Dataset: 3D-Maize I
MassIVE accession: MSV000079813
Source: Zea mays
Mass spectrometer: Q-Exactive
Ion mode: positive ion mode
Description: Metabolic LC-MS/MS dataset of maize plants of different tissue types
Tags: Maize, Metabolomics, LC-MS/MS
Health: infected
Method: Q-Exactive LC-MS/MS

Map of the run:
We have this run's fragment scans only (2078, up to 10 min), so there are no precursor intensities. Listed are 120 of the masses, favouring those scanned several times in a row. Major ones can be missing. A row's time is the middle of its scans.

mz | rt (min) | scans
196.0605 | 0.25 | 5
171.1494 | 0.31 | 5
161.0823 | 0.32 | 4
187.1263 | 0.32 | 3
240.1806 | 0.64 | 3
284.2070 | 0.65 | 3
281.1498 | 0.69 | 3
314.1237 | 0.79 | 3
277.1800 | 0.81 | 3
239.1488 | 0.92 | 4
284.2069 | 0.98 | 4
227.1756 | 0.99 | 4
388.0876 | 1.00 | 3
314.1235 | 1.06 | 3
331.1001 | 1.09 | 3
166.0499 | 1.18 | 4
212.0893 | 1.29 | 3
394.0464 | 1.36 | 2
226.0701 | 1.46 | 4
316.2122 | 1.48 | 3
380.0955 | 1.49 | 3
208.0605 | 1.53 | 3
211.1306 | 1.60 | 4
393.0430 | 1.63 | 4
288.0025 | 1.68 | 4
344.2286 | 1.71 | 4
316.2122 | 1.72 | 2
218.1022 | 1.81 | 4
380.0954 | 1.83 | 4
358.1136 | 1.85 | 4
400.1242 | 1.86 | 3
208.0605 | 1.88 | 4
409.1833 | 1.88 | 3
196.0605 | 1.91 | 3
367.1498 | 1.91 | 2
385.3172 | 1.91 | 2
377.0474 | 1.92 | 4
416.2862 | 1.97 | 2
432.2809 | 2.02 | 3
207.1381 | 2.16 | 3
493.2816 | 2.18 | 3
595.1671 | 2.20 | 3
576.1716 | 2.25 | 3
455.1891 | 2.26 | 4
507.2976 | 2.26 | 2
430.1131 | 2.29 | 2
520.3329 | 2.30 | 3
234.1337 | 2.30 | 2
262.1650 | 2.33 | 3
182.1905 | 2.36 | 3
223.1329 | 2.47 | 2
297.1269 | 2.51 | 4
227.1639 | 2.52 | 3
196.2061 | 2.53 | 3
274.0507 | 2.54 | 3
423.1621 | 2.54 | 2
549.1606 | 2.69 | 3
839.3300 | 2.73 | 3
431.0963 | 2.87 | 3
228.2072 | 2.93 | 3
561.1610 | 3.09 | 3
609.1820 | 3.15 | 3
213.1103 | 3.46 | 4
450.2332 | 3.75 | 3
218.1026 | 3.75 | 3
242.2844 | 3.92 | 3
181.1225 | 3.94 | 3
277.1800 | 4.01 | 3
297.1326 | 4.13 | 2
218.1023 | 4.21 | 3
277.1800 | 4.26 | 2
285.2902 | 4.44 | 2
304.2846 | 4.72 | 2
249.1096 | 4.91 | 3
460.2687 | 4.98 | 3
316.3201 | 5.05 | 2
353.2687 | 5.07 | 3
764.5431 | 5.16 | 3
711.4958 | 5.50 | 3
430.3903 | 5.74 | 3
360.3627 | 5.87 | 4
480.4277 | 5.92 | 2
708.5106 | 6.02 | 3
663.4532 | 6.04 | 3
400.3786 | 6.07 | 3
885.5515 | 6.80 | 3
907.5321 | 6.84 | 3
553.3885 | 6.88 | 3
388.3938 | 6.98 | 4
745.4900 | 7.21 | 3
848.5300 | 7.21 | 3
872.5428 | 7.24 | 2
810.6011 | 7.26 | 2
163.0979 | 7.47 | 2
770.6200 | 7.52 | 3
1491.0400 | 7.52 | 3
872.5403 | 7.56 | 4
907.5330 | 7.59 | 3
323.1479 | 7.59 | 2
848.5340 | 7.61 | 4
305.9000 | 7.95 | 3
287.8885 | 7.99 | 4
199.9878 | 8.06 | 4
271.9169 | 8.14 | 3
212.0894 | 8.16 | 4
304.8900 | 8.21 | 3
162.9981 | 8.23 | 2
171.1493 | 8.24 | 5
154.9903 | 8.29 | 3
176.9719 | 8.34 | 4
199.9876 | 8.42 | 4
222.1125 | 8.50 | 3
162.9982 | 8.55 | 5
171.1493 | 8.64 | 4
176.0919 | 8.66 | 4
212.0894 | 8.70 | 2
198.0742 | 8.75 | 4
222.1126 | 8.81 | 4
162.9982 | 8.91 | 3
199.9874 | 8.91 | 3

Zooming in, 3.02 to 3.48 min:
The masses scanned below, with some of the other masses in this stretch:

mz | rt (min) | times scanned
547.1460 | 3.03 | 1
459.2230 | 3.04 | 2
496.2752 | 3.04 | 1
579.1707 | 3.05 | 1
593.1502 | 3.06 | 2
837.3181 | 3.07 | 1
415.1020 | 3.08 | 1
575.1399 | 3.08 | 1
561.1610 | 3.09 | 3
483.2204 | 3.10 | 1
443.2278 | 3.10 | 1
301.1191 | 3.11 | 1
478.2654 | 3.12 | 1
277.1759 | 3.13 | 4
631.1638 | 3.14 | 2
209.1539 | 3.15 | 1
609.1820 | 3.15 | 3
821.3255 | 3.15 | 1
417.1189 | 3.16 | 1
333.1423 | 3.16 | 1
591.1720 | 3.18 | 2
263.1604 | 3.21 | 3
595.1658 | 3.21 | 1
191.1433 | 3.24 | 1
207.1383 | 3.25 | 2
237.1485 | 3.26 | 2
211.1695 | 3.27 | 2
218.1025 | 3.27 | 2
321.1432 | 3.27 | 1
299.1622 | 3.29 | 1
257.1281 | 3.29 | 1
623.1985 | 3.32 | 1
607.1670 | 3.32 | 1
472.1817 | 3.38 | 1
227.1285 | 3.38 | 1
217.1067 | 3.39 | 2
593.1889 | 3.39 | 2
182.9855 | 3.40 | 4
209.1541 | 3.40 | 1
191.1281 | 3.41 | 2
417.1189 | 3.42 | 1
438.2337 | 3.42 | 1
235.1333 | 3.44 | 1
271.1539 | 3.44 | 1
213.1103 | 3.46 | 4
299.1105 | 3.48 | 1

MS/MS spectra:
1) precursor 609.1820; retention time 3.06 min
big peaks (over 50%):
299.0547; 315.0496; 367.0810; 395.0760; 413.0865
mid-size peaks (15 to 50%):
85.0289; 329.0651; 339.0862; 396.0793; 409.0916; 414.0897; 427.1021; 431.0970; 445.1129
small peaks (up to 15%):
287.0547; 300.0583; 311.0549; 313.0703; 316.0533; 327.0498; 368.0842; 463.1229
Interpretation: [M+H]+ of C28H32O15. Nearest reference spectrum Diosmin, COc1ccc(-c2cc(=O)c3c(O)cc(OC4OC(COC5OC(C)C(O)C(O)C5O)C(O)C(O)C4O)cc3o2)cc1O; the fit is partial, so an isomer is as likely.
Peaks: 287.0547 = C15H11O6+ | 329.0651 = C17H13O7+ | 339.0862 = C19H15O6+ | 367.0810 = C20H15O7+ | 413.0865 = C21H17O9+ | 431.0970 = C21H19O10+ | 445.1129 = C22H21O10+ | 463.1229 = C22H23O11+

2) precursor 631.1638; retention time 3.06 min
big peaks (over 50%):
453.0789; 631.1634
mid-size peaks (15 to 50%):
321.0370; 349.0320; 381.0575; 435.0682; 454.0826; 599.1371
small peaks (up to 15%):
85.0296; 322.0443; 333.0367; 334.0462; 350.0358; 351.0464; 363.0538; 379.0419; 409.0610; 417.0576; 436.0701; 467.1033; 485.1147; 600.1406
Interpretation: Appears at about the same time as scan 1, and the two masses fit one molecule, C28H32O15, as [M+H]+ there and [M+Na]+ here. From this scan alone: [M+Na]+ of C28H32O15; a weak lead is COc1cc2oc(-c3ccc(O)c(O)c3)cc(=O)c2c(O)c1C1OC(CO)C(O)C(O)C1OC1OC(C)C(O)C(O)C1O or something close to it. (p = 0.50).
Peaks: 85.0296 = C4H5O2+ | 321.0370 = C16H10NaO6+ | 322.0443 = C16H11NaO6+• | 333.0367 = C17H10NaO6+ | 349.0320 = C17H10NaO7+ | 363.0538 = C11H16NaO12+ | 379.0419 = C18H12NaO8+ | 381.0575 = C18H14NaO8+ | 435.0682 = C21H16NaO9+ | 453.0789 = C21H18NaO10+ | 599.1371 = C27H28NaO14+ (loss of CH4O) | 631.1634 = C28H32NaO15+ precursor

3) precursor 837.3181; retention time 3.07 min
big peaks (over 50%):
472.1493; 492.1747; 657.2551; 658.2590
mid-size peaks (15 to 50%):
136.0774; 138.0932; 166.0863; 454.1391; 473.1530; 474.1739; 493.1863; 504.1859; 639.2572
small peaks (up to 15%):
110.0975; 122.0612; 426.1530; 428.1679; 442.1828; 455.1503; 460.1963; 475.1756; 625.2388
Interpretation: Likely formula C41H48N4O15 ([M+H]+, ion C41H49N4O15+). (p = 0.79).
Peaks: 110.0975 = C7H12N+ | 122.0612 = C7H8NO+ | 166.0863 = C9H12NO2+ | 426.1530 = C18H24N3O9+ | 639.2572 = C33H39N2O11+ | 658.2590 = C39H36N3O7+

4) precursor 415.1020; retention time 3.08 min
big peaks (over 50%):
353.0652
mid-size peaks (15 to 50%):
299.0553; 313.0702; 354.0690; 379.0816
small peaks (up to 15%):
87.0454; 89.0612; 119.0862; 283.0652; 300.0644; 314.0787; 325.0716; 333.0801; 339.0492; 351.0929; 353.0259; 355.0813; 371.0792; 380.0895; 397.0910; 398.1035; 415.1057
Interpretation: Ion formula C21H19O9+; adduct and structure open. (p = 1.00). Likely class: Flavonoids. Possibly formed in the source.
Peaks: 299.0553 = C16H11O6+ | 313.0702 = C17H13O6+ | 325.0716 = C18H13O6+ (loss of C3H6O3) | 339.0492 = C18H11O7+ (loss of C3H8O2) | 353.0652 = C19H13O7+ (loss of C2H6O2) | 379.0816 = C21H15O7+ (loss of 2 H2O) | 397.0910 = C21H17O8+ (loss of H2O) | 415.1057 = C21H19O9+ precursor

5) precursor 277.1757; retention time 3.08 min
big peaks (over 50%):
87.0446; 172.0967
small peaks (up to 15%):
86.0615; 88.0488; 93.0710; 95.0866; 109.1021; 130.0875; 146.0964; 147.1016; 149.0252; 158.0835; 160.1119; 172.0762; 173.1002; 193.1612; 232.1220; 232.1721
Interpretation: Best ion formula, uncertain: C12H25N2O5+. (p = 0.90).
Peaks: 87.0446 = C4H7O2+ | 146.0964 = C10H12N+ | 160.1119 = C11H14N+ | 172.0967 = C8H14NO3+

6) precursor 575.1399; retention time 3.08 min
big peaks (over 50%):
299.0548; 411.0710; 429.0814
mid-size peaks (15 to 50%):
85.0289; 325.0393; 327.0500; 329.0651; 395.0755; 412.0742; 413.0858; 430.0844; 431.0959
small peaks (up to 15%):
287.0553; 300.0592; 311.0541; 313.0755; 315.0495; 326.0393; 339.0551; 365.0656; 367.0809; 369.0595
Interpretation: Likely formula C27H26O14 ([M+H]+, ion C27H27O14+). (p = 0.85). Likely class: Flavonoids.
Peaks: 85.0289 = C4H5O2+ | 287.0553 = C15H11O6+ | 299.0548 = C16H11O6+ | 315.0495 = C16H11O7+ | 327.0500 = C17H11O7+ | 329.0651 = C17H13O7+ | 339.0551 = C11H15O12+ | 365.0656 = C20H13O7+ | 367.0809 = C20H15O7+ | 395.0755 = C21H15O8+ | 411.0710 = C21H15O9+ | 413.0858 = C21H17O9+ | 429.0814 = C21H17O10+

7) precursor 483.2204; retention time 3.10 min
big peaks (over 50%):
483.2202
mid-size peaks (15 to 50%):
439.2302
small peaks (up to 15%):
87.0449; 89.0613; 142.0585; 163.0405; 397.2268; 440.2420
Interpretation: Likely formula C22H36O10 ([M+Na]+, ion C22H36NaO10+). A better scan would help confirm this. (p = 0.79).
Peaks: 87.0449 = C4H7O2+ | 439.2302 = C21H36NaO8+ (loss of CO2) | 483.2202 = C22H36NaO10+ precursor

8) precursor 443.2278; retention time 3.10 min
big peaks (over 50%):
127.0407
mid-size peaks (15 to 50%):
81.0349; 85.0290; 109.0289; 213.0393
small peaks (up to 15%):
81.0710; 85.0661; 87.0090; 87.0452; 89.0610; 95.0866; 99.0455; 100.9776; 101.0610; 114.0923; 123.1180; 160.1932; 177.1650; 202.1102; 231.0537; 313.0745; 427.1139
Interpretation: Best ion formula, uncertain: C22H35O9+. This ion alone may not settle the call.

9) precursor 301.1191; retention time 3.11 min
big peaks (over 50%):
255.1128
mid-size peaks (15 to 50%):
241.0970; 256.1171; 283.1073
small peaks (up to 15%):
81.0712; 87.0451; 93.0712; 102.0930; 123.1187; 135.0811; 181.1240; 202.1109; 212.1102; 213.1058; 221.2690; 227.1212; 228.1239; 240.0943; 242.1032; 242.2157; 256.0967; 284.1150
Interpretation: Likely formula C16H16N2O4 ([M+H]+, ion C16H17N2O4+). (p = 0.82).
Peaks: 135.0811 = C9H11O+ | 241.0970 = C14H13N2O2+ (loss of C2H4O2) | 255.1128 = C15H15N2O2+ (loss of CH2O2) | 283.1073 = C16H15N2O3+ (loss of H2O)
Chance of each structure for C16H16N2O4 [M+H]+: C=CC1=C(C)C(=CC2=C(C)C(=CCC(=O)O)C(=O)N2)NC1=O (in silico) (0.05) | C=CC1=C(C)C(=O)NC1=CC1=C(C)C(=CCC(=O)O)C(=O)N1 (in silico) (0.05) | other (0.90)

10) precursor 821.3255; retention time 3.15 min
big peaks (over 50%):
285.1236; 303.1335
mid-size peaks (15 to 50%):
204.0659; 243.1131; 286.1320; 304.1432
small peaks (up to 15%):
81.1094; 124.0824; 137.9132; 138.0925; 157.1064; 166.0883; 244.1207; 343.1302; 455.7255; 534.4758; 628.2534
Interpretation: Likely formula C41H48N4O14 ([M+H]+, ion C41H49N4O14+). (p = 0.92). Likely class: Tetrapyrroles and derivatives.
Peaks: 138.0925 = C8H12NO+ | 204.0659 = C11H10NO3+ | 243.1131 = C14H15N2O2+ | 285.1236 = C16H17N2O3+ | 286.1320 = C16H18N2O3+• | 303.1335 = C16H19N2O4+ | 304.1432 = C16H20N2O4+• | 343.1302 = C18H19N2O5+
Chance of each structure: COC(=O)C1C(=O)c2c([nH]c(Cc3[nH]c(C=O)c(C)c3CCOC3OC(CO)C(O)C(O)C3O)c2C)C1c1[nH]c(C=C2NC(=O)C(C3CO3)=C2C)c(C)c1CCC(=O)O as [M+H]+ (in silico) (0.10) | Ep-PxB-2, COC(=O)C1C(=O)c2c([nH]c(Cc3[nH]c(C=O)c(C)c3CCOC3OC(CO)C(O)C(O)C3O)c2C)C1c1[nH]c(C=C2NC(=O)C(C(O)CO)=C2C)c(C)c1CCC(=O)O as [M+H-H2O]+ (0.04) | COC(=O)C1C(=O)c2c([nH]c(Cc3[nH]c(C=O)c(C)c3CCOC3OC(CO)C=C(O)C3O)c2C)C1c1[nH]c(C=C2NC(=O)C(C(O)CO)=C2C)c(C)c1CCC(=O)O as [M+H]+ (in silico) (0.03) | other (0.83)

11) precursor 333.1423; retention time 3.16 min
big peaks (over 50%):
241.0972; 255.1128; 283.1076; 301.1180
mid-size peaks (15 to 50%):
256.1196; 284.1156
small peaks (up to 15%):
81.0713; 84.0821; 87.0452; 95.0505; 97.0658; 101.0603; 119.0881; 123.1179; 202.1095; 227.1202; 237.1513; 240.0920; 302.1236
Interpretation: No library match. No formula scored well. Neutral losses: CH4O to 301.1180. Low-mass fragments fit 123.1179 C9H15+.

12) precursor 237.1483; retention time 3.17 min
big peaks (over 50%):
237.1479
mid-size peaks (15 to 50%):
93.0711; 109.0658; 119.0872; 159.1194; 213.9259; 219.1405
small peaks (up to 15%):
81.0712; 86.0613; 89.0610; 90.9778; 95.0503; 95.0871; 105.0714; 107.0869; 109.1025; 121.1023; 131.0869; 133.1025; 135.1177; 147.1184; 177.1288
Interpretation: Ion formula C14H21O3+; adduct and structure open.

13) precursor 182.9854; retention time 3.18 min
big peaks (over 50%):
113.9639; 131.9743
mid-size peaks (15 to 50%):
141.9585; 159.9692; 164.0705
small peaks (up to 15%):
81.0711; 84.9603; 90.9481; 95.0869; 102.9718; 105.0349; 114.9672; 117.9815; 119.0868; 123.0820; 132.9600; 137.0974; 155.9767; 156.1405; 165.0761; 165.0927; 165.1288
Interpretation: Likely inorganic or metal-containing ion. (p = 0.80)

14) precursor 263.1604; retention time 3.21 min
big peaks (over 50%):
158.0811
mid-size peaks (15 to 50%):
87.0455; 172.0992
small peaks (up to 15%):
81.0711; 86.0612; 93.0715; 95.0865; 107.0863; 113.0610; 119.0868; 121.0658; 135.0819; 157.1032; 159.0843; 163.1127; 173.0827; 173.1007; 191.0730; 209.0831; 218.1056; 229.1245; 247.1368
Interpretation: Best ion formula, uncertain: C11H23N2O5+. A better scan would help confirm this. (p = 0.78).
Peaks: 158.0811 = C7H12NO3+ | 172.0992 = C11H12N2+•

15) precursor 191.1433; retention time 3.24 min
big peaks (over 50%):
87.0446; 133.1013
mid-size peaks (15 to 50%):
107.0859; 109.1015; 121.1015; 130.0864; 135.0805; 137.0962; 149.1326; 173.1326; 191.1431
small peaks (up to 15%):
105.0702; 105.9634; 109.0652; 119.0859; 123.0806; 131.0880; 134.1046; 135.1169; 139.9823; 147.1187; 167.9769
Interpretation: Ion formula C13H19O+; adduct and structure open. (p = 1.00).
Peaks: 105.0702 = C8H9+ (loss of C5H10O) | 107.0859 = C8H11+ (loss of C5H8O) | 109.0652 = C7H9O+ (loss of C6H10) | 109.1015 = C8H13+ (loss of C5H6O) | 119.0859 = C9H11+ (loss of C4H8O) | 121.1015 = C9H13+ (loss of C4H6O) | 123.0806 = C8H11O+ (loss of C5H8) | 133.1013 = C10H13+ (loss of C3H6O) | 135.0805 = C9H11O+ (loss of C4H8) | 135.1169 = C10H15+ (loss of C3H4O) | 137.0962 = C9H13O+ (loss of C4H6) | 149.1326 = C11H17+ (loss of C2H2O) | 173.1326 = C13H17+ (loss of H2O) | 191.1431 = C13H19O+ precursor
Chance of each structure for C13H18O [M+H]+: 4-(2,6,6-trimethylcyclohex-2-en-1-ylidene)but-3-en-2-one, CC(=O)C=C=C1C(C)=CCCC1(C)C (0.32) | 4-[(E)-but-2-enylidene]-3,5,5-trimethylcyclohex-2-en-1-one, CC=CC=C1C(C)=CC(=O)CC1(C)C (0.07) | other (0.61)

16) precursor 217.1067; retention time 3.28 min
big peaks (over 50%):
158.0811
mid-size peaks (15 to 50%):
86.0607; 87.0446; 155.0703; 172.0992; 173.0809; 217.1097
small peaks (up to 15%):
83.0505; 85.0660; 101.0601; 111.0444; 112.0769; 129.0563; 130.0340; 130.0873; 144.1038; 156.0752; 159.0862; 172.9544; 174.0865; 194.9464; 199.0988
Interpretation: Tentatively Azimexon, CC(C)(N1CC1C#N)N1CC1C(N)=O (C9H14N4O, [M+Na]+). The call may need more than this one scan. (p = 0.54).
Peaks: 86.0607 = C4H8NO+ | 158.0811 = C8H11N2Na+• | 173.0809 = C7H10N4Na+ (loss of C2H4O)
Chance of each structure for C9H14N4O [M+Na]+: Azimexon, CC(C)(N1CC1C#N)N1CC1C(N)=O (0.54) | other (0.46)

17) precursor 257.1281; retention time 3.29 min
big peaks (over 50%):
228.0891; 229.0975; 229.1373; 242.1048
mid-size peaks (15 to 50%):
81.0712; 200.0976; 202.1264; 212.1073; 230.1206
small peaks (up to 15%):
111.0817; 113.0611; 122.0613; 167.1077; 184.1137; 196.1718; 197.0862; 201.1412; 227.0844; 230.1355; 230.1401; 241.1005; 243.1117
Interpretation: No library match. No formula scored well. Neutral losses: C2H4 to 229.0975, CH3NO to 212.1073. Low-mass fragments fit 167.1077 C10H15O2+.

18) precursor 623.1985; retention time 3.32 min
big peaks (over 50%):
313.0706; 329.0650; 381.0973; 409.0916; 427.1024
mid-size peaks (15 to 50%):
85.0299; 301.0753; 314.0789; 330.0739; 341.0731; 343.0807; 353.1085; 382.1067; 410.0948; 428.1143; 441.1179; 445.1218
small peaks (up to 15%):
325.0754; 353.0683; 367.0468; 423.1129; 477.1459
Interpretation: Likely formula C29H34O15 ([M+H]+, ion C29H35O15+). (p = 0.91). Likely class: Flavonoids.
Peaks: 313.0706 = C17H13O6+ | 314.0789 = C17H14O6+• | 329.0650 = C17H13O7+ | 330.0739 = C17H14O7+• | 341.0731 = C11H17O12+ | 343.0807 = C18H15O7+ | 353.0683 = C19H13O7+ | 353.1085 = C13H21O11+ | 381.0973 = C21H17O7+ | 382.1067 = C21H18O7+• | 423.1129 = C16H23O13+ | 427.1024 = C22H19O9+ | 441.1179 = C23H21O9+ | 445.1218 = C15H25O15+

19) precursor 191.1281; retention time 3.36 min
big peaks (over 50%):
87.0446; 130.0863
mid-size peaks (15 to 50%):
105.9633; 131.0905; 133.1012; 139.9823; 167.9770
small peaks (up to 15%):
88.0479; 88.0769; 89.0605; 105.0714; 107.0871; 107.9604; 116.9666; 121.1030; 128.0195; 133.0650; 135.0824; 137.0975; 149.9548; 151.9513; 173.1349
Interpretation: Likely formula C9H18O4 ([M+H]+, ion C9H19O4+). Much of the strong signal is not assigned to this ion.

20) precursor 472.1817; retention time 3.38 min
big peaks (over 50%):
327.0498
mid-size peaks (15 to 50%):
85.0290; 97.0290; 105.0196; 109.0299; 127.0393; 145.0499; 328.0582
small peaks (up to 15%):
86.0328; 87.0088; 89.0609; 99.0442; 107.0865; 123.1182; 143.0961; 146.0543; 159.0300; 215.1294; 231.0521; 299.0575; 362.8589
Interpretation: Best ion formula, uncertain: C21H30NO11+. This ion alone may not settle the call.

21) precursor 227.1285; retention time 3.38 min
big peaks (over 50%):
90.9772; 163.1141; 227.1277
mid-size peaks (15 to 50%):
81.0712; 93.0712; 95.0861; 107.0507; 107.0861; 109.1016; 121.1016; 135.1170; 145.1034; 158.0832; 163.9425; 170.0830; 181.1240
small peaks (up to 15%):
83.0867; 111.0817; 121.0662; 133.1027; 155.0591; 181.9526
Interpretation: Ion formula C12H19O4+; adduct and structure open. A better scan would help confirm this.

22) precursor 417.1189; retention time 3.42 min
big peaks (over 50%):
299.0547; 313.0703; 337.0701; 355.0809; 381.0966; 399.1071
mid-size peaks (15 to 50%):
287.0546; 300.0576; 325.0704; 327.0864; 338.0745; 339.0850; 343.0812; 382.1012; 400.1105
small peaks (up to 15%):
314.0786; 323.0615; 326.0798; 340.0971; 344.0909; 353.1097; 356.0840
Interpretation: [M+H]+ of C21H20O9; a weak lead is CC1OC(c2c(O)cc(O)c3c(=O)cc(-c4ccc(O)c(O)c4)oc23)CC(O)C1O or something close to it. (p = 0.51). Likely class: Flavonoids.
Peaks: 287.0546 = C15H11O6+ | 299.0547 = C16H11O6+ | 313.0703 = C17H13O6+ | 314.0786 = C17H14O6+• | 325.0704 = C18H13O6+ (loss of C3H8O3) | 327.0864 = C18H15O6+ (loss of C3H6O3) | 337.0701 = C19H13O6+ | 343.0812 = C18H15O7+ (loss of C3H6O2) | 355.0809 = C19H15O7+ (loss of C2H6O2) | 381.0966 = C21H17O7+ (loss of 2 H2O) | 399.1071 = C21H19O8+ (loss of H2O)
Chance of each structure for C21H20O9 [M+H]+: CC1OC(c2c(O)cc(O)c3c(=O)cc(-c4ccc(O)c(O)c4)oc23)CC(O)C1O (0.13) | CC1OC(c2c(O)cc3oc(-c4ccc(O)c(O)c4)cc(=O)c3c2O)CC(O)C1O (0.04) | other (0.83)

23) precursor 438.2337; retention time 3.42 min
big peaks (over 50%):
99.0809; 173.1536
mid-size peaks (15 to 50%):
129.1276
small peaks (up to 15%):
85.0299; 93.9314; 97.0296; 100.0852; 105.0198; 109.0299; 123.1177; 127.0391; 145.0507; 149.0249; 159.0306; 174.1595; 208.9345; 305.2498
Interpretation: Likely formula C19H32O10 ([M+NH4]+, ion C19H36NO10+). (p = 0.96).
Peaks: 97.0296 = C5H5O2+ | 99.0809 = C6H11O+ | 127.0391 = C6H7O3+ | 129.1276 = C8H17O+ | 145.0507 = C6H9O4+ | 173.1536 = C10H21O2+

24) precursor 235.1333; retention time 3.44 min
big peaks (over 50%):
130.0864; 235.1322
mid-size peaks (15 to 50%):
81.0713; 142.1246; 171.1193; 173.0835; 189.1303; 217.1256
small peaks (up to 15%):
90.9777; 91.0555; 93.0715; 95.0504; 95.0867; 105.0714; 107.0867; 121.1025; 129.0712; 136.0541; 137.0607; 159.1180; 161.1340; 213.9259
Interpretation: Best ion formula, uncertain: C14H19O3+. The call may need more than this one scan.

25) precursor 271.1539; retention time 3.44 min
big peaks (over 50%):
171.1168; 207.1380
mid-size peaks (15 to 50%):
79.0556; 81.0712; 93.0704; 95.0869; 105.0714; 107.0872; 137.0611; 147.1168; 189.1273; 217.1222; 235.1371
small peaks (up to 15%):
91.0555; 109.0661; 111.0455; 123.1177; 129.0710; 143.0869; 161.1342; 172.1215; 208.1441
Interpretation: Likely formula C14H22O5 ([M+H]+, ion C14H23O5+). (p = 0.93).
Peaks: 91.0555 = C7H7+ | 93.0704 = C7H9+ | 109.0661 = C7H9O+ | 123.1177 = C9H15+ | 129.0710 = C10H9+ | 137.0611 = C8H9O2+ | 143.0869 = C11H11+ | 147.1168 = C11H15+ | 171.1168 = C13H15+ | 189.1273 = C13H17O+ | 207.1380 = C13H19O2+ (loss of CH2O2 + H2O) | 217.1222 = C14H17O2+ (loss of 3 H2O)

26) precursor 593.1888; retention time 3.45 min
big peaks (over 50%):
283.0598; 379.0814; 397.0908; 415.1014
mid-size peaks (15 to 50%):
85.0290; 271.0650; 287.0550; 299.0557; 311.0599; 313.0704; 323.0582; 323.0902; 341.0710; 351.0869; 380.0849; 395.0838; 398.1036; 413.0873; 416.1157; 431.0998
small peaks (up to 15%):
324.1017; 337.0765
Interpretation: Ion formula C28H33O14+; adduct and structure open. A better scan would help confirm this.

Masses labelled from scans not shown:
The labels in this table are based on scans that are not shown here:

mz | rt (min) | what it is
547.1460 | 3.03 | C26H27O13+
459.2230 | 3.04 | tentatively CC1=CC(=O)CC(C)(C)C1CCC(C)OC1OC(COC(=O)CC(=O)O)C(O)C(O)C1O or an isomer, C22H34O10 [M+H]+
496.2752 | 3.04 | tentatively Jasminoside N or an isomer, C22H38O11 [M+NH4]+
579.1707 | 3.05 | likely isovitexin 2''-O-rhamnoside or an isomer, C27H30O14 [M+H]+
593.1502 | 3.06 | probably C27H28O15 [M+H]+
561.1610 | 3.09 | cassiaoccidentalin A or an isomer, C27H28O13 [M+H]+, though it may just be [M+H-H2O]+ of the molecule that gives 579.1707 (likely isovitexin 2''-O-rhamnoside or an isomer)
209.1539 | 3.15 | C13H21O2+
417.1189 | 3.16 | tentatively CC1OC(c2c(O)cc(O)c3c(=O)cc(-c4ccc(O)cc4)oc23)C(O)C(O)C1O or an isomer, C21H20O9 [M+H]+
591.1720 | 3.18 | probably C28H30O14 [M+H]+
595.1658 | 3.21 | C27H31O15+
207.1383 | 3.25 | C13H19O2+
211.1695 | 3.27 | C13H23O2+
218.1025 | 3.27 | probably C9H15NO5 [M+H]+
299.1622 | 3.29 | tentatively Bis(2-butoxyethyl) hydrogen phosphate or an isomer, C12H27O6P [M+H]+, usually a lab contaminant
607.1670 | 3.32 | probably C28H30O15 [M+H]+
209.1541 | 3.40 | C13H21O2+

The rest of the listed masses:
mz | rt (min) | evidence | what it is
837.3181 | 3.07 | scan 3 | probably C41H48N4O15 [M+H]+
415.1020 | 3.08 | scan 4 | C21H19O9+
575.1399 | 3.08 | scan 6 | probably C27H26O14 [M+H]+
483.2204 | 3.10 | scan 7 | probably C22H36O10 [M+Na]+
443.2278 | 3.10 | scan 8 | tentatively C22H35O9+
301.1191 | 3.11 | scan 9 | probably C16H16N2O4 [M+H]+
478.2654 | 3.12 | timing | probably [M+NH4]+ of the molecule that gives 483.2204 (C22H36O10)
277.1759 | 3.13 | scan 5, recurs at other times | tentatively C12H25N2O5+ (perhaps background, or a peak's tail)
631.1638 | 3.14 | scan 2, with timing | tentatively COc1cc2oc(-c3ccc(O)c(O)c3)cc(=O)c2c(O)c1C1OC(CO)C(O)C(O)C1OC1OC(C)C(O)C(O)C1O or an isomer, C28H32O15 [M+Na]+, though it may just be [M+Na]+ of the molecule that gives 609.1820 (tentatively Diosmin or an isomer)
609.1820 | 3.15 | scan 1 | tentatively Diosmin or an isomer, C28H32O15 [M+H]+
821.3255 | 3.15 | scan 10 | probably C41H48N4O14 [M+H]+
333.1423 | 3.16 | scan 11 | not assigned
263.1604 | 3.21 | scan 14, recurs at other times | tentatively C11H23N2O5+ (perhaps background, or a peak's tail)
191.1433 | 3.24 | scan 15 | C13H19O+
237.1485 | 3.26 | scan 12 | probably C14H21O3+
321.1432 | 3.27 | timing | probably [M+Na]+ of the molecule that gives 299.1622 (tentatively Bis(2-butoxyethyl) hydrogen phosphate or an isomer), usually a lab contaminant
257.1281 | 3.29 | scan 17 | not assigned
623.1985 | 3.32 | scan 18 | probably C29H34O15 [M+H]+
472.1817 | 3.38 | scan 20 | tentatively C21H30NO11+
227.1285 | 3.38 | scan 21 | probably C12H19O4+
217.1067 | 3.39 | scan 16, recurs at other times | tentatively Azimexon, C9H14N4O [M+Na]+ (perhaps background, or a peak's tail)
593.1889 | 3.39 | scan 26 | probably C28H33O14+
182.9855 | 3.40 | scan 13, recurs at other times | probably an inorganic or metal-containing ion (perhaps background, or a peak's tail)
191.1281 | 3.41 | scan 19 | probably C9H18O4 [M+H]+ (the spectrum may be mixed)
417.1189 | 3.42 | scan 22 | tentatively CC1OC(c2c(O)cc(O)c3c(=O)cc(-c4ccc(O)c(O)c4)oc23)CC(O)C1O or an isomer, C21H20O9 [M+H]+
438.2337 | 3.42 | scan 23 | probably C19H32O10 [M+NH4]+
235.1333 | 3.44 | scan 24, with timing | probably [M+H-2H2O]+ of the molecule that gives 271.1539 (C14H22O5)
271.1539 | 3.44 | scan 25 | probably C14H22O5 [M+H]+
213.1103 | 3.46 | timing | probably [M+Na]+ of the molecule that gives 191.1281 (C9H18O4)
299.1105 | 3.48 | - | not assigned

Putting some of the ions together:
- At 3.10 min, 2 masses probably come from one molecule, C22H36O10: 483.2204 [M+Na]+ and 478.2654 [M+NH4]+.
- At 3.29 min, 2 masses probably come from one molecule, tentatively Bis(2-butoxyethyl) hydrogen phosphate or an isomer (C12H27O6P), usually a lab contaminant: 299.1622 [M+H]+ and 321.1432 [M+Na]+.
- At 3.41 min, 2 masses probably come from one molecule, C9H18O4: 191.1281 [M+H]+ and 213.1103 [M+Na]+.
- At 3.44 min, 2 masses probably come from one molecule, C14H22O5: 271.1539 [M+H]+ and 235.1333 [M+H-2H2O]+.